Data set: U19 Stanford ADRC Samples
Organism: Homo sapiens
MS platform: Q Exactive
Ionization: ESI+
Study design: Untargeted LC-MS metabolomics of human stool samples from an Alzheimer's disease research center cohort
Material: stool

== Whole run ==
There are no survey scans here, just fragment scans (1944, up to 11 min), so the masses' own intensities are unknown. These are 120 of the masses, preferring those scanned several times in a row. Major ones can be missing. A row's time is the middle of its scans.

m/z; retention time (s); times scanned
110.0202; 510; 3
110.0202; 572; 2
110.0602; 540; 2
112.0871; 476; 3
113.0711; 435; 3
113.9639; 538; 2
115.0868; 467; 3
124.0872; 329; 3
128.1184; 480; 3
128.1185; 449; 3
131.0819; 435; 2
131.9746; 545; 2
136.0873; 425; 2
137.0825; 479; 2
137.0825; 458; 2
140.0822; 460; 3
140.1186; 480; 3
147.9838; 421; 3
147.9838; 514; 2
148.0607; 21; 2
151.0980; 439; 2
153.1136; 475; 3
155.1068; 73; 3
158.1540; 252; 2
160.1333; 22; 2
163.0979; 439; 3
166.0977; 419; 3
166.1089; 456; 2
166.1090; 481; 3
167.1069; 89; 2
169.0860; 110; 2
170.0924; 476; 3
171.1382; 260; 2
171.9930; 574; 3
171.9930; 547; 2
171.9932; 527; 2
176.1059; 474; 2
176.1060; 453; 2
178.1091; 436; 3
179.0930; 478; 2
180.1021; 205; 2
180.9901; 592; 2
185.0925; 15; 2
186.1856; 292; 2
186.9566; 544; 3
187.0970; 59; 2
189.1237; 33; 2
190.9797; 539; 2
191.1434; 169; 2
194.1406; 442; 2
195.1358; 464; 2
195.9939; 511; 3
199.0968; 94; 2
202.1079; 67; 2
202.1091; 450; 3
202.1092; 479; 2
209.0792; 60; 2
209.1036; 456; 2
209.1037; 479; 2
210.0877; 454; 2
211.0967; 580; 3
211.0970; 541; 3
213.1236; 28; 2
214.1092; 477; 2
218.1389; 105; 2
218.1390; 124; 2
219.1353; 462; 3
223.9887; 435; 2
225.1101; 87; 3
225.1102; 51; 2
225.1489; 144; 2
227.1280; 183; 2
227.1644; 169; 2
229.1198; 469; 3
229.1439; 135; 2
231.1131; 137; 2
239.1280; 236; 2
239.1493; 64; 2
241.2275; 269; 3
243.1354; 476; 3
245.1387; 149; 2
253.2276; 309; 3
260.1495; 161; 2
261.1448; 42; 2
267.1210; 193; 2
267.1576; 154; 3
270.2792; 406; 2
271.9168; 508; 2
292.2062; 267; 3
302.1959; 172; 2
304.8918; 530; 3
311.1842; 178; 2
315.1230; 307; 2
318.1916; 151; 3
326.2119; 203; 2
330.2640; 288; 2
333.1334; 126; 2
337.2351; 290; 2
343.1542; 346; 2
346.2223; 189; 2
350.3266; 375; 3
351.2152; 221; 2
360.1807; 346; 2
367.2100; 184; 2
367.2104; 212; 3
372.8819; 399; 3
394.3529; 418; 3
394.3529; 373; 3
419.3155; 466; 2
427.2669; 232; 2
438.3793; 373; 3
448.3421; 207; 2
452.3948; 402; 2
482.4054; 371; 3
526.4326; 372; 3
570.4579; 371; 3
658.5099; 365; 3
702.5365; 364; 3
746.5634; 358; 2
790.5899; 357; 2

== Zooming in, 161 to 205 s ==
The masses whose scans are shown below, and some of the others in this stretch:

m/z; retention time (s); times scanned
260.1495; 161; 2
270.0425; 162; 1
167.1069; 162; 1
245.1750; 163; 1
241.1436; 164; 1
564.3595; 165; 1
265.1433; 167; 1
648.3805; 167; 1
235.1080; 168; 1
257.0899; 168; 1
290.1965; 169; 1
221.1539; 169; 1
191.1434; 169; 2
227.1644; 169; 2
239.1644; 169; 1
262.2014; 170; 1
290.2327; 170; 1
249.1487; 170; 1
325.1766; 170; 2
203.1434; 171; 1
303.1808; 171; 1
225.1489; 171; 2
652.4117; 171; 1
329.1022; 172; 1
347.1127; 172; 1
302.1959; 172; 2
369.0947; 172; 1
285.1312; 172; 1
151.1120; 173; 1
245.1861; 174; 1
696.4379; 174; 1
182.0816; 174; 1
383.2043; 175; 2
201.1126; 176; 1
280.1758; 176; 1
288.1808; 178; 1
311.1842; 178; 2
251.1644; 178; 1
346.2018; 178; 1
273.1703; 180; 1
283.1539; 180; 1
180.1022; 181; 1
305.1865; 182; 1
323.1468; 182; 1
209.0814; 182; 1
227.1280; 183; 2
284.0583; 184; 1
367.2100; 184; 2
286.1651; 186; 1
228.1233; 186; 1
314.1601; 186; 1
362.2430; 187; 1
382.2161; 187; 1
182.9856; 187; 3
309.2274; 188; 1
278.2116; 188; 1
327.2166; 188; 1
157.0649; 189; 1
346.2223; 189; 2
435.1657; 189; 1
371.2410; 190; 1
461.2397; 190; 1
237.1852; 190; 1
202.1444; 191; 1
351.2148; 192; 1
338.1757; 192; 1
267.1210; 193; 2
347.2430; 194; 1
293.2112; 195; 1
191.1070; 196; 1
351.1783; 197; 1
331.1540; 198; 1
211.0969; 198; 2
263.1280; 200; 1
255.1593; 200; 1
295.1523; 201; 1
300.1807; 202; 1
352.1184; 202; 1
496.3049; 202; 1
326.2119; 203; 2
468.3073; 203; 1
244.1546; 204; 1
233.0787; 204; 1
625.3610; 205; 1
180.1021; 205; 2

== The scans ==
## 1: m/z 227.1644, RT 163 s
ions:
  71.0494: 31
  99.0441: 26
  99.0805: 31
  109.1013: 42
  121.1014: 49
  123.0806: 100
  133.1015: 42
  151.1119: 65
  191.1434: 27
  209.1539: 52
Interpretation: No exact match. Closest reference: 7-methylidene-10-oxo-4-propan-2-ylundec-5-enoic acid, C=C(C=CC(CCC(=O)O)C(C)C)CCC(C)=O ([M+H]+ 253.1798), shifted by -26.0157 (-C2H2). That gives C13H22O3 ([M+H]+). The scaffold is a hypothesis.
Assigned peaks: 71.0494: C4H7O+ | 99.0441: C5H7O2+ | 109.1013: C8H13+ | 121.1014: C9H13+ | 123.0806: C8H11O+ | 133.1015: C10H13+ | 151.1119: C10H15O+ (loss of C3H8O2) | 191.1434: C13H19O+ (loss of 2 H2O) | 209.1539: C13H21O2+ (loss of H2O)

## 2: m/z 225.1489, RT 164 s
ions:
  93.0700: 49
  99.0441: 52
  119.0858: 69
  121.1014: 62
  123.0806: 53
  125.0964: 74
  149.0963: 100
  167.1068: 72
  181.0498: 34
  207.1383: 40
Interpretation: Likely formula C13H20O3 ([M+H]+, ion C13H21O3+).
Assigned peaks: 93.0700: C7H9+ | 99.0441: C5H7O2+ | 119.0858: C9H11+ | 121.1014: C9H13+ | 123.0806: C8H11O+ | 125.0964: C8H13O+ | 149.0963: C10H13O+ (loss of C3H8O2) | 167.1068: C10H15O2+ (loss of C3H6O) | 207.1383: C13H19O2+ (loss of H2O)

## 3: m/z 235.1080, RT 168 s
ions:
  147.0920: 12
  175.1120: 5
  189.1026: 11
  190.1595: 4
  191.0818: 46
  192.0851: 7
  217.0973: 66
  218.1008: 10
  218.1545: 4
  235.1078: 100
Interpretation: Composition C12H15N2O3+; not identified further.
Assigned peaks: 147.0920: C9H11N2+ (loss of C3H4O3) | 189.1026: C11H13N2O+ (loss of CH2O2) | 191.0818: C10H11N2O2+ (loss of C2H4O) | 217.0973: C12H13N2O2+ (loss of H2O) | 235.1078: C12H15N2O3+ (precursor)

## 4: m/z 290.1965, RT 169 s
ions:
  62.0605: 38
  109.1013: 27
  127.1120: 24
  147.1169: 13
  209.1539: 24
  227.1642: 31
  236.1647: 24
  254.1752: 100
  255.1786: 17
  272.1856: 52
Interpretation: Likely formula C14H27NO5 ([M+H]+, ion C14H28NO5+).
Assigned peaks: 62.0605: C2H8NO+ | 109.1013: C8H13+ | 127.1120: C8H15O+ | 147.1169: C11H15+ | 209.1539: C13H21O2+ | 227.1642: C13H23O3+ (loss of CH5NO2) | 236.1647: C14H22NO2+ (loss of 3 H2O) | 254.1752: C14H24NO3+ (loss of 2 H2O) | 272.1856: C14H26NO4+ (loss of H2O)

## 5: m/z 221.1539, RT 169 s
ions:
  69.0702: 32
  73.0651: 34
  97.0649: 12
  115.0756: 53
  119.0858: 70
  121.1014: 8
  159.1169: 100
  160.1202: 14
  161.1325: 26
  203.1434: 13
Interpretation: Composition C14H21O2+; not identified further.
Assigned peaks: 69.0702: C5H9+ | 73.0651: C4H9O+ | 97.0649: C6H9O+ | 115.0756: C6H11O2+ | 119.0858: C9H11+ | 121.1014: C9H13+ | 159.1169: C12H15+ (loss of C2H6O2) | 161.1325: C12H17+ (loss of C2H4O2) | 203.1434: C14H19O+ (loss of H2O)

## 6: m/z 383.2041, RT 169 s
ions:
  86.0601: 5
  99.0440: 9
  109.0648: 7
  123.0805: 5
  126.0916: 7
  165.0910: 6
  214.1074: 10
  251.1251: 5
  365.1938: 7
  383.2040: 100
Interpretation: Formula C16H26N6O5 ([M+H]+), rings plus double bonds: 7. No structure assigned.
Assigned peaks: 86.0601: C4H8NO+ | 99.0440: C5H7O2+ | 109.0648: C7H9O+ | 123.0805: C8H11O+ | 126.0916: C7H12NO+ | 165.0910: C10H13O2+ | 214.1074: C10H16NO4+ | 251.1251: C10H15N6O2+ | 365.1938: C16H25N6O4+ (loss of H2O) | 383.2040: C16H27N6O5+ (precursor)

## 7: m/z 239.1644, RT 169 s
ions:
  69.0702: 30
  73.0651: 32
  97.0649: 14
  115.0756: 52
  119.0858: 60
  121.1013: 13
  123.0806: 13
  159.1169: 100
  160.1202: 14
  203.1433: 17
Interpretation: Composition C14H23O3+; not identified further.
Assigned peaks: 69.0702: C5H9+ | 73.0651: C4H9O+ | 97.0649: C6H9O+ | 115.0756: C6H11O2+ | 119.0858: C9H11+ | 121.1013: C9H13+ | 123.0806: C8H11O+ | 159.1169: C12H15+ | 203.1433: C14H19O+ (loss of 2 H2O)

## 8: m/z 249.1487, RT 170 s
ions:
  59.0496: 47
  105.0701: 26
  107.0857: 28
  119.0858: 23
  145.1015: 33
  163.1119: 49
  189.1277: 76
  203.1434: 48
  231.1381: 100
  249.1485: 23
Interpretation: Composition C15H21O3+; not identified further.
Assigned peaks: 59.0496: C3H7O+ | 105.0701: C8H9+ | 107.0857: C8H11+ | 119.0858: C9H11+ | 145.1015: C11H13+ | 163.1119: C11H15O+ (loss of C4H6O2) | 189.1277: C13H17O+ (loss of C2H4O2) | 203.1434: C14H19O+ (loss of CH2O2) | 231.1381: C15H19O2+ (loss of H2O) | 249.1485: C15H21O3+ (precursor)

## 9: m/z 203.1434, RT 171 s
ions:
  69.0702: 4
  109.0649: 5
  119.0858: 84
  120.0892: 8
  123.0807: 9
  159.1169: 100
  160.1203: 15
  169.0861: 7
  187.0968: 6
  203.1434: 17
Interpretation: Composition C14H19O+; not identified further.
Assigned peaks: 69.0702: C5H9+ | 109.0649: C7H9O+ (loss of C7H10) | 119.0858: C9H11+ (loss of C5H8O) | 123.0807: C8H11O+ (loss of C6H8) | 159.1169: C12H15+ (loss of C2H4O) | 203.1434: C14H19O+ (precursor)

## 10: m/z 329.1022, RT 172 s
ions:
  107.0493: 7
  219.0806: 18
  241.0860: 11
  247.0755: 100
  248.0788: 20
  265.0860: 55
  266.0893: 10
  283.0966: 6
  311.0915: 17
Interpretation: Likely formula C18H16O6 ([M+H]+, ion C18H17O6+).
Candidates for C18H16O6 [M+H]+, with the chance of each: 2,4-bis(4-hydroxyphenyl)cyclobutane-1,3-dicarboxylic acid, O=C(O)C1C(c2ccc(O)cc2)C(C(=O)O)C1c1ccc(O)cc1: 0.31 | 2,4-bis(3-hydroxyphenyl)cyclobutane-1,3-dicarboxylic acid, O=C(O)C1C(c2cccc(O)c2)C(C(=O)O)C1c1cccc(O)c1: 0.04 | something else: 0.65
Assigned peaks: 107.0493: C7H7O+ | 219.0806: C16H11O+ | 241.0860: C15H13O3+ (loss of C3H4O3) | 247.0755: C17H11O2+ | 265.0860: C17H13O3+ (loss of CH2O2 + H2O) | 283.0966: C17H15O4+ (loss of CH2O2) | 311.0915: C18H15O5+ (loss of H2O)

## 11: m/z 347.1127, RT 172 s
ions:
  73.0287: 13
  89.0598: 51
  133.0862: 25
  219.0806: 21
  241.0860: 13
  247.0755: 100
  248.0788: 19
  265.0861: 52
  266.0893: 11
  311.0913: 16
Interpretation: Ion formula probably C18H19O7+.
Assigned peaks: 73.0287: C3H5O2+ | 89.0598: C4H9O2+ | 133.0862: C6H13O3+ | 219.0806: C16H11O+ | 241.0860: C15H13O3+ | 247.0755: C17H11O2+ | 265.0861: C17H13O3+ | 311.0913: C18H15O5+ (loss of 2 H2O)

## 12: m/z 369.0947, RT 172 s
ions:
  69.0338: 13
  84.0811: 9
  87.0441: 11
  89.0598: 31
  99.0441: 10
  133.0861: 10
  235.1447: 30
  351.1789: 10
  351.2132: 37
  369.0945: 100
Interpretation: By mass alone: 133.0861 C6H13O3+, 99.0441 C5H7O2+, 89.0598 C4H9O2+, 87.0441 C4H7O2+, 84.0811 C5H10N+, 69.0338 C4H5O+. Commonly read as 133.0861 (polyethylene glycol unit), 89.0598 (polyethylene glycol unit), 84.0811 (lysine or pipecolate immonium), though other structures fit.

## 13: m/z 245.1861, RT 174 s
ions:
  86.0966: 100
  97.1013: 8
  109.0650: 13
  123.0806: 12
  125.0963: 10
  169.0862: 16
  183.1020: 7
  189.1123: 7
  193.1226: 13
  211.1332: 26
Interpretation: Likely formula C12H24N2O3 ([M+H]+, ion C12H25N2O3+). Class: Carboxylic acids and derivatives.
Candidates for C12H24N2O3 [M+H]+, with the chance of each: Leucylleucine, CC(C)CC(N)C(=O)NC(CC(C)C)C(=O)O: 0.08 | H-Leu-Ile-OH, CCC(C)C(NC(=O)C(N)CC(C)C)C(=O)O: 0.07 | Isoleucylisoleucine, CCC(C)C(N)C(=O)NC(C(=O)O)C(C)CC: 0.04 | something else: 0.81
Assigned peaks: 86.0966: C5H12N+ | 97.1013: C7H13+ | 109.0650: C7H9O+ | 123.0806: C8H11O+ | 125.0963: C8H13O+

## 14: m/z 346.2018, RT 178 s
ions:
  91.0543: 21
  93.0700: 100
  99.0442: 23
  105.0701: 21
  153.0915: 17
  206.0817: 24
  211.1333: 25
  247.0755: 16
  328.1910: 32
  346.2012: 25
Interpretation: Composition C20H28NO4+; not identified further.
Assigned peaks: 91.0543: C7H7+ | 93.0700: C7H9+ | 99.0442: C5H7O2+ | 105.0701: C8H9+ | 153.0915: C9H13O2+ | 206.0817: C11H12NO3+ | 211.1333: C12H19O3+ | 328.1910: C20H26NO3+ (loss of H2O) | 346.2012: C20H28NO4+ (precursor)

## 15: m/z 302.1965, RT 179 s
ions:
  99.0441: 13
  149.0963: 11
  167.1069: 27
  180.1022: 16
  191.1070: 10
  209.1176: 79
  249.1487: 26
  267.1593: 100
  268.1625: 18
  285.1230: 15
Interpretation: Likely formula C15H24O5 ([M+NH4]+, ion C15H28NO5+).
Assigned peaks: 99.0441: C5H7O2+ | 149.0963: C10H13O+ | 167.1069: C10H15O2+ | 191.1070: C12H15O2+ | 209.1176: C12H17O3+ | 249.1487: C15H21O3+ (loss of 2 H2O + NH3) | 267.1593: C15H23O4+ (loss of H2O + NH3)

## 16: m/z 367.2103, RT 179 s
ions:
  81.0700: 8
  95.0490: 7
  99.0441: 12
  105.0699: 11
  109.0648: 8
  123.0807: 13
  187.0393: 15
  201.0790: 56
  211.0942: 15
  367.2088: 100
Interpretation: By mass alone: 123.0807 C8H11O+, 109.0648 C7H9O+, 105.0699 C8H9+, 99.0441 C5H7O2+, 95.0490 C6H7O+, 81.0700 C6H9+.

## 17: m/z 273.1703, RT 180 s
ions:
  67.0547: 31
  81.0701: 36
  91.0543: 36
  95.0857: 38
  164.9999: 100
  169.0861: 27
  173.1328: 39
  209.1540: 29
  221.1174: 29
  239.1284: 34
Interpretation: Ion formula probably C14H25O5+.
Assigned peaks: 67.0547: C5H7+ | 81.0701: C6H9+ | 91.0543: C7H7+ | 95.0857: C7H11+ | 169.0861: C9H13O3+ | 173.1328: C13H17+ | 209.1540: C13H21O2+ (loss of CH2O2 + H2O) | 221.1174: C13H17O3+ | 239.1284: C13H19O4+

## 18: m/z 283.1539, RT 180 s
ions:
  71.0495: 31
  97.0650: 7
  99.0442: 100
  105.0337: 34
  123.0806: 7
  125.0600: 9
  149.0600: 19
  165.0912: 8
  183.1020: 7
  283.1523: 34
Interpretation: Composition C15H23O5+; not identified further.
Assigned peaks: 71.0495: C4H7O+ | 97.0650: C6H9O+ | 99.0442: C5H7O2+ | 105.0337: C7H5O+ | 123.0806: C8H11O+ | 125.0600: C7H9O2+ | 149.0600: C9H9O2+ | 165.0912: C10H13O2+ | 183.1020: C10H15O3+ | 283.1523: C15H23O5+ (precursor)

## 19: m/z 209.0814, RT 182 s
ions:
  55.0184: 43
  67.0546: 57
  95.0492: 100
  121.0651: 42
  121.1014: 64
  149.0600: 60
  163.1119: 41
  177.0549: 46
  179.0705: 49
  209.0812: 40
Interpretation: Composition C11H13O4+; not identified further.
Assigned peaks: 55.0184: C3H3O+ | 67.0546: C5H7+ | 95.0492: C6H7O+ | 121.0651: C8H9O+ (loss of C3H4O3) | 121.1014: C9H13+ (loss of C2O4) | 149.0600: C9H9O2+ (loss of C2H4O2) | 177.0549: C10H9O3+ (loss of CH4O) | 179.0705: C10H11O3+ (loss of CH2O) | 209.0812: C11H13O4+ (precursor)

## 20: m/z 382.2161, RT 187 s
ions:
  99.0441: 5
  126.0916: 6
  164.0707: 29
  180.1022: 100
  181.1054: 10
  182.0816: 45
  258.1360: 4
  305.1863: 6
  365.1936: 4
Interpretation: By mass alone: 126.0916 C7H12NO+, 99.0441 C5H7O2+. Candidate ion formulas, none certain: C19H32N3O3S+ 0.48.

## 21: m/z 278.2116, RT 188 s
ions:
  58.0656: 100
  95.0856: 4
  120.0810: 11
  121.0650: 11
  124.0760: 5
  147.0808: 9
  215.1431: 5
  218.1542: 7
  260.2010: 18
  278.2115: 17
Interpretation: Formula C17H27NO2, ion [M+H]+. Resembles Venlafaxine (c1cc(C(CN(C)C)C2(O)CCCCC2)ccc1OC) but not peak for peak; possibly an isomer. Ambiguous: Zenidolol (Cc1ccc(OCC(O)C(C)NC(C)C)c2c1CCC2) fits too. Compound class: Benzenoids > Phenol ethers.
Assigned peaks: 58.0656: C3H8N+ | 121.0650: C8H9O+ | 147.0808: C10H11O+ | 215.1431: C15H19O+ | 260.2010: C17H26NO+ (loss of H2O) | 278.2115: C17H28NO2+ (precursor)

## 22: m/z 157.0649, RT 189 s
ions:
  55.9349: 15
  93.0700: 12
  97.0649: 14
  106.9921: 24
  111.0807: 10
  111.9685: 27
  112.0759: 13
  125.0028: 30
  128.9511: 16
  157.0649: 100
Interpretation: By mass alone: 93.0700 C7H9+.

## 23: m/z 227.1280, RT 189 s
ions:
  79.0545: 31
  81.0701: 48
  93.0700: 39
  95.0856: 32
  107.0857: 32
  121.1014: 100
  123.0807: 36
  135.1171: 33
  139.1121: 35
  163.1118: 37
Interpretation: Composition C12H19O4+; not identified further.
Assigned peaks: 79.0545: C6H7+ | 81.0701: C6H9+ | 93.0700: C7H9+ | 95.0856: C7H11+ | 107.0857: C8H11+ | 121.1014: C9H13+ | 123.0807: C8H11O+ | 135.1171: C10H15+ (loss of C2H4O4) | 139.1121: C9H15O+ (loss of C3H4O3) | 163.1118: C11H15O+ (loss of CH2O2 + H2O)

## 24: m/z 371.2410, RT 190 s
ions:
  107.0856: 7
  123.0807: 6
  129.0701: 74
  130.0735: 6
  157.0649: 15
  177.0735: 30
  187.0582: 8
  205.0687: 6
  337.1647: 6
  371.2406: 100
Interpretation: By mass alone: 129.0701 C10H9+, 123.0807 C8H11O+, 107.0856 C8H11+.

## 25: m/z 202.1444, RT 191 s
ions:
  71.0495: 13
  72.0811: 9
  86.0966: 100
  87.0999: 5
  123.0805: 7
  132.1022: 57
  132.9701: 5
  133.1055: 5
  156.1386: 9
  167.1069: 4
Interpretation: Likely formula C10H19NO3 ([M+H]+, ion C10H20NO3+). Class: Carboxylic acids and derivatives.
Assigned peaks: 71.0495: C4H7O+ | 72.0811: C4H10N+ | 86.0966: C5H12N+ | 123.0805: C8H11O+ | 132.1022: C6H14NO2+ (loss of C4H6O) | 156.1386: C9H18NO+ (loss of CH2O2) | 167.1069: C10H15O2+ (loss of H2O + NH3)

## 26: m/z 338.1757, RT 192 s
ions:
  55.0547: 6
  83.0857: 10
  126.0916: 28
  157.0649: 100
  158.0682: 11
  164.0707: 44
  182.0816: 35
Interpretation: Ion formula probably C21H24NO3+.
Assigned peaks: 55.0547: C4H7+ | 83.0857: C6H11+ | 126.0916: C7H12NO+ | 157.0649: C11H9O+ | 164.0707: C9H10NO2+ | 182.0816: C9H12NO3+

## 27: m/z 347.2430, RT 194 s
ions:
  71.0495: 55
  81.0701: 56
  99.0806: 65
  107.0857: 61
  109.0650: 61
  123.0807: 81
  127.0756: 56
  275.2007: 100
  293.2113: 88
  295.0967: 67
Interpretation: Likely formula C18H34O6 ([M+H]+, ion C18H35O6+). Class: Fatty Acyls.
Assigned peaks: 71.0495: C4H7O+ | 81.0701: C6H9+ | 99.0806: C6H11O+ | 107.0857: C8H11+ | 109.0650: C7H9O+ | 123.0807: C8H11O+ | 127.0756: C7H11O2+ | 275.2007: C18H27O2+ | 293.2113: C18H29O3+ (loss of 3 H2O)

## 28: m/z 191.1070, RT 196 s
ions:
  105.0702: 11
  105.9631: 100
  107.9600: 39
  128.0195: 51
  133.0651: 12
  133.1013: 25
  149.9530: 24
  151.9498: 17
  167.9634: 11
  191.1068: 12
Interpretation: Composition C12H15O2+; not identified further. This scan alone may not settle the call. Some main peaks are unassigned, so the spectrum may be mixed.

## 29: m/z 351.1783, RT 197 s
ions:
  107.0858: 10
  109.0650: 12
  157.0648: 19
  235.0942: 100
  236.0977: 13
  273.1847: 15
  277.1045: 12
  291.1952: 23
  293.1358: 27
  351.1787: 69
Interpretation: Likely formula C17H28O6 ([M+Na]+, ion C17H28NaO6+).
Assigned peaks: 107.0858: C8H11+ | 109.0650: C7H9O+ | 157.0648: C11H9O+ | 235.0942: C11H16NaO4+ | 277.1045: C13H18NaO5+ (loss of C4H10O) | 293.1358: C14H22NaO5+ (loss of C3H6O) | 351.1787: C17H28NaO6+ (precursor)

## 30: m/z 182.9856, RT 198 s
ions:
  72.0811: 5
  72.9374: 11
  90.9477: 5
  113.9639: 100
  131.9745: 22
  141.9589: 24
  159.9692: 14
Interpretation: Reads as inorganic or metal-containing ion.

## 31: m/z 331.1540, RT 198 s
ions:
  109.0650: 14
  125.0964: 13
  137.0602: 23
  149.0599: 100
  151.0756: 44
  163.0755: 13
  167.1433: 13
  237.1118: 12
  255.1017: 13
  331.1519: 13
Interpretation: Composition C19H23O5+; not identified further.
Assigned peaks: 109.0650: C7H9O+ | 125.0964: C8H13O+ | 137.0602: C8H9O2+ | 149.0599: C9H9O2+ | 151.0756: C9H11O2+ | 163.0755: C10H11O2+ | 167.1433: C11H19O+ | 237.1118: C13H17O4+ (loss of C6H6O) | 255.1017: C16H15O3+ (loss of C3H8O2) | 331.1519: C19H23O5+ (precursor)

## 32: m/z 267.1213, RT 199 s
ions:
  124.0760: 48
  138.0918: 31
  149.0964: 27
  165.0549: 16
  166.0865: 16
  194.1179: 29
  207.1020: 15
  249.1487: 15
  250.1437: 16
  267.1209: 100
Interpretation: Likely formula C12H20O5 ([M+Na]+, ion C12H20NaO5+). This scan alone may not settle the call.
Assigned peaks: 149.0964: C10H13O+ | 165.0549: C9H9O3+ | 207.1020: C12H15O3+ | 267.1209: C12H20NaO5+ (precursor)

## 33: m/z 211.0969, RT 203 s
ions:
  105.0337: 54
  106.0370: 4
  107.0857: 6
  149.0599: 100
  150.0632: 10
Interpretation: [M+H]+ of C11H14O4; a weak lead is 2-(2-Hydroxyethoxy)ethyl benzoate, O=C(OCCOCCO)c1ccccc1 or something close to it. Class: Benzene and substituted derivatives.
Candidates for C11H14O4 [M+H]+, with the chance of each: 2-(2-Hydroxyethoxy)ethyl benzoate, O=C(OCCOCCO)c1ccccc1: 0.43 | something else: 0.57
Assigned peaks: 105.0337: C7H5O+ | 107.0857: C8H11+ | 149.0599: C9H9O2+ (loss of C2H6O2)

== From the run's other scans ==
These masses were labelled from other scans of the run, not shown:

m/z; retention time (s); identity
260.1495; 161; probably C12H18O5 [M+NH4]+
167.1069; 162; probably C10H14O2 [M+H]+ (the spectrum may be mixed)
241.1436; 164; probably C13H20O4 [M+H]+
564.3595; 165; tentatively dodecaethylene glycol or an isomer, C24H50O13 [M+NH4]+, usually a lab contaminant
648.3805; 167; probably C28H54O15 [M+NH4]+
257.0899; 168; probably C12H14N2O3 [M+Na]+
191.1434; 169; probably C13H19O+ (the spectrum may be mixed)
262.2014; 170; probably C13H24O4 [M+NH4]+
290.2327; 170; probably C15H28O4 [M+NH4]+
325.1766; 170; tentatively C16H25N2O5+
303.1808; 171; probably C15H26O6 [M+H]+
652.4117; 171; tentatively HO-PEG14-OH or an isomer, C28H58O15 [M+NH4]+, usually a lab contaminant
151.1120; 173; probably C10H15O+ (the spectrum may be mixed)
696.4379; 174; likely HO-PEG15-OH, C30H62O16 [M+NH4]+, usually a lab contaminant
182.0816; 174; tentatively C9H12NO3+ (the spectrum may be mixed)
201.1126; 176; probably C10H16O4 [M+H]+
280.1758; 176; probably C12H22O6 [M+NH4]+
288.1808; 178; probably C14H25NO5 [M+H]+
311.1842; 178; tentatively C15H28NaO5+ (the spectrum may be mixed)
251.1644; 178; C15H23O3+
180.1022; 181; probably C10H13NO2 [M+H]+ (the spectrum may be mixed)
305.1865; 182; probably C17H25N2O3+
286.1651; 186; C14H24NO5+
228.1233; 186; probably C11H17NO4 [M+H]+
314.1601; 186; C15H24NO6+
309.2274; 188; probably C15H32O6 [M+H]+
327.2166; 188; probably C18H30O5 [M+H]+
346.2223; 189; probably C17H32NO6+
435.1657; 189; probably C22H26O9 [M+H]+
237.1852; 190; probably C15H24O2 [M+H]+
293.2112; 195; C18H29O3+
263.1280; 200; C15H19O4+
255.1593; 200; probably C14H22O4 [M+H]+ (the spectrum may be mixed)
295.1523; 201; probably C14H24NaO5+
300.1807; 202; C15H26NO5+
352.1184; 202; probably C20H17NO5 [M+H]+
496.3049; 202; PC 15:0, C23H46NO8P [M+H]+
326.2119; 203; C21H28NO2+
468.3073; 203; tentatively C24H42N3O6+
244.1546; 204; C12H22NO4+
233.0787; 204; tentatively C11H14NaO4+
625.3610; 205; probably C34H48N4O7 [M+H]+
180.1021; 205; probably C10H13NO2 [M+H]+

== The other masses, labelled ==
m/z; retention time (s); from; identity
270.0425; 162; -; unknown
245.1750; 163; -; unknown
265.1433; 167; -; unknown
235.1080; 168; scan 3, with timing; probably [M+H]+ of the molecule that gives 257.0899 (C12H14N2O3)
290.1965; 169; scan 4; probably C14H27NO5 [M+H]+
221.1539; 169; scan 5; C14H21O2+
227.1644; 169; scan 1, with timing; probably [M+H-H2O]+ of the molecule that gives 262.2014 (C13H24O4)
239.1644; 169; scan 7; C14H23O3+
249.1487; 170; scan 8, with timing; probably [M+H-2H2O]+ of the molecule that gives 302.1959 (C15H24O5)
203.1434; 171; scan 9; C14H19O+
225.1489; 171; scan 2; probably C13H20O3 [M+H]+
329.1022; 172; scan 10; probably C18H16O6 [M+H]+
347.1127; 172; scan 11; tentatively C18H19O7+
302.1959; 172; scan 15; probably C15H24O5 [M+NH4]+
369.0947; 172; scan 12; unknown
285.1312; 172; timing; probably [M+Na]+ of the molecule that gives 280.1758 (C12H22O6)
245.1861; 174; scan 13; probably C12H24N2O3 [M+H]+
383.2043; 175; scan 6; probably C16H26N6O5 [M+H]+
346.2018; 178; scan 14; C20H28NO4+
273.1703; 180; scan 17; tentatively C14H25O5+
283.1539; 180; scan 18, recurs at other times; C15H23O5+ (perhaps background, or a peak's tail)
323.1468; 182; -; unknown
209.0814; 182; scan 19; C11H13O4+
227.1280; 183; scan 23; C12H19O4+
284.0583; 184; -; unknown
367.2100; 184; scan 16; unknown
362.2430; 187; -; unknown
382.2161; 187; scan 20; unknown
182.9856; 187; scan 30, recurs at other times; probably an inorganic or metal-containing ion (perhaps background, or a peak's tail)
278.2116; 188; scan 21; tentatively Venlafaxine or an isomer, C17H27NO2 [M+H]+
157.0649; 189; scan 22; unknown
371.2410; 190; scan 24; unknown
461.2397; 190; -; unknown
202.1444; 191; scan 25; probably C10H19NO3 [M+H]+
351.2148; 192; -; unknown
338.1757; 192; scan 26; tentatively C21H24NO3+
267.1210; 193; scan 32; probably C12H20O5 [M+Na]+
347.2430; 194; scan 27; probably C18H34O6 [M+H]+
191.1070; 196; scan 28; probably C12H15O2+ (the spectrum may be mixed)
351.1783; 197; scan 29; probably C17H28O6 [M+Na]+
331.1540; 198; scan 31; C19H23O5+
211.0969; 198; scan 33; tentatively 2-(2-Hydroxyethoxy)ethyl benzoate or an isomer, C11H14O4 [M+H]+, usually a lab contaminant

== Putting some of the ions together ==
- At 168 s, 2 masses probably come from one molecule, C12H14N2O3: 257.0899 [M+Na]+ and 235.1080 [M+H]+.
- At 170 s, 2 masses probably come from one molecule, C13H24O4: 262.2014 [M+NH4]+ and 227.1644 [M+H-H2O]+.
- At 172 s, 2 masses probably come from one molecule, C15H24O5: 302.1959 [M+NH4]+ and 249.1487 [M+H-2H2O]+.
- At 176 s, 2 masses probably come from one molecule, C12H22O6: 280.1758 [M+NH4]+ and 285.1312 [M+Na]+.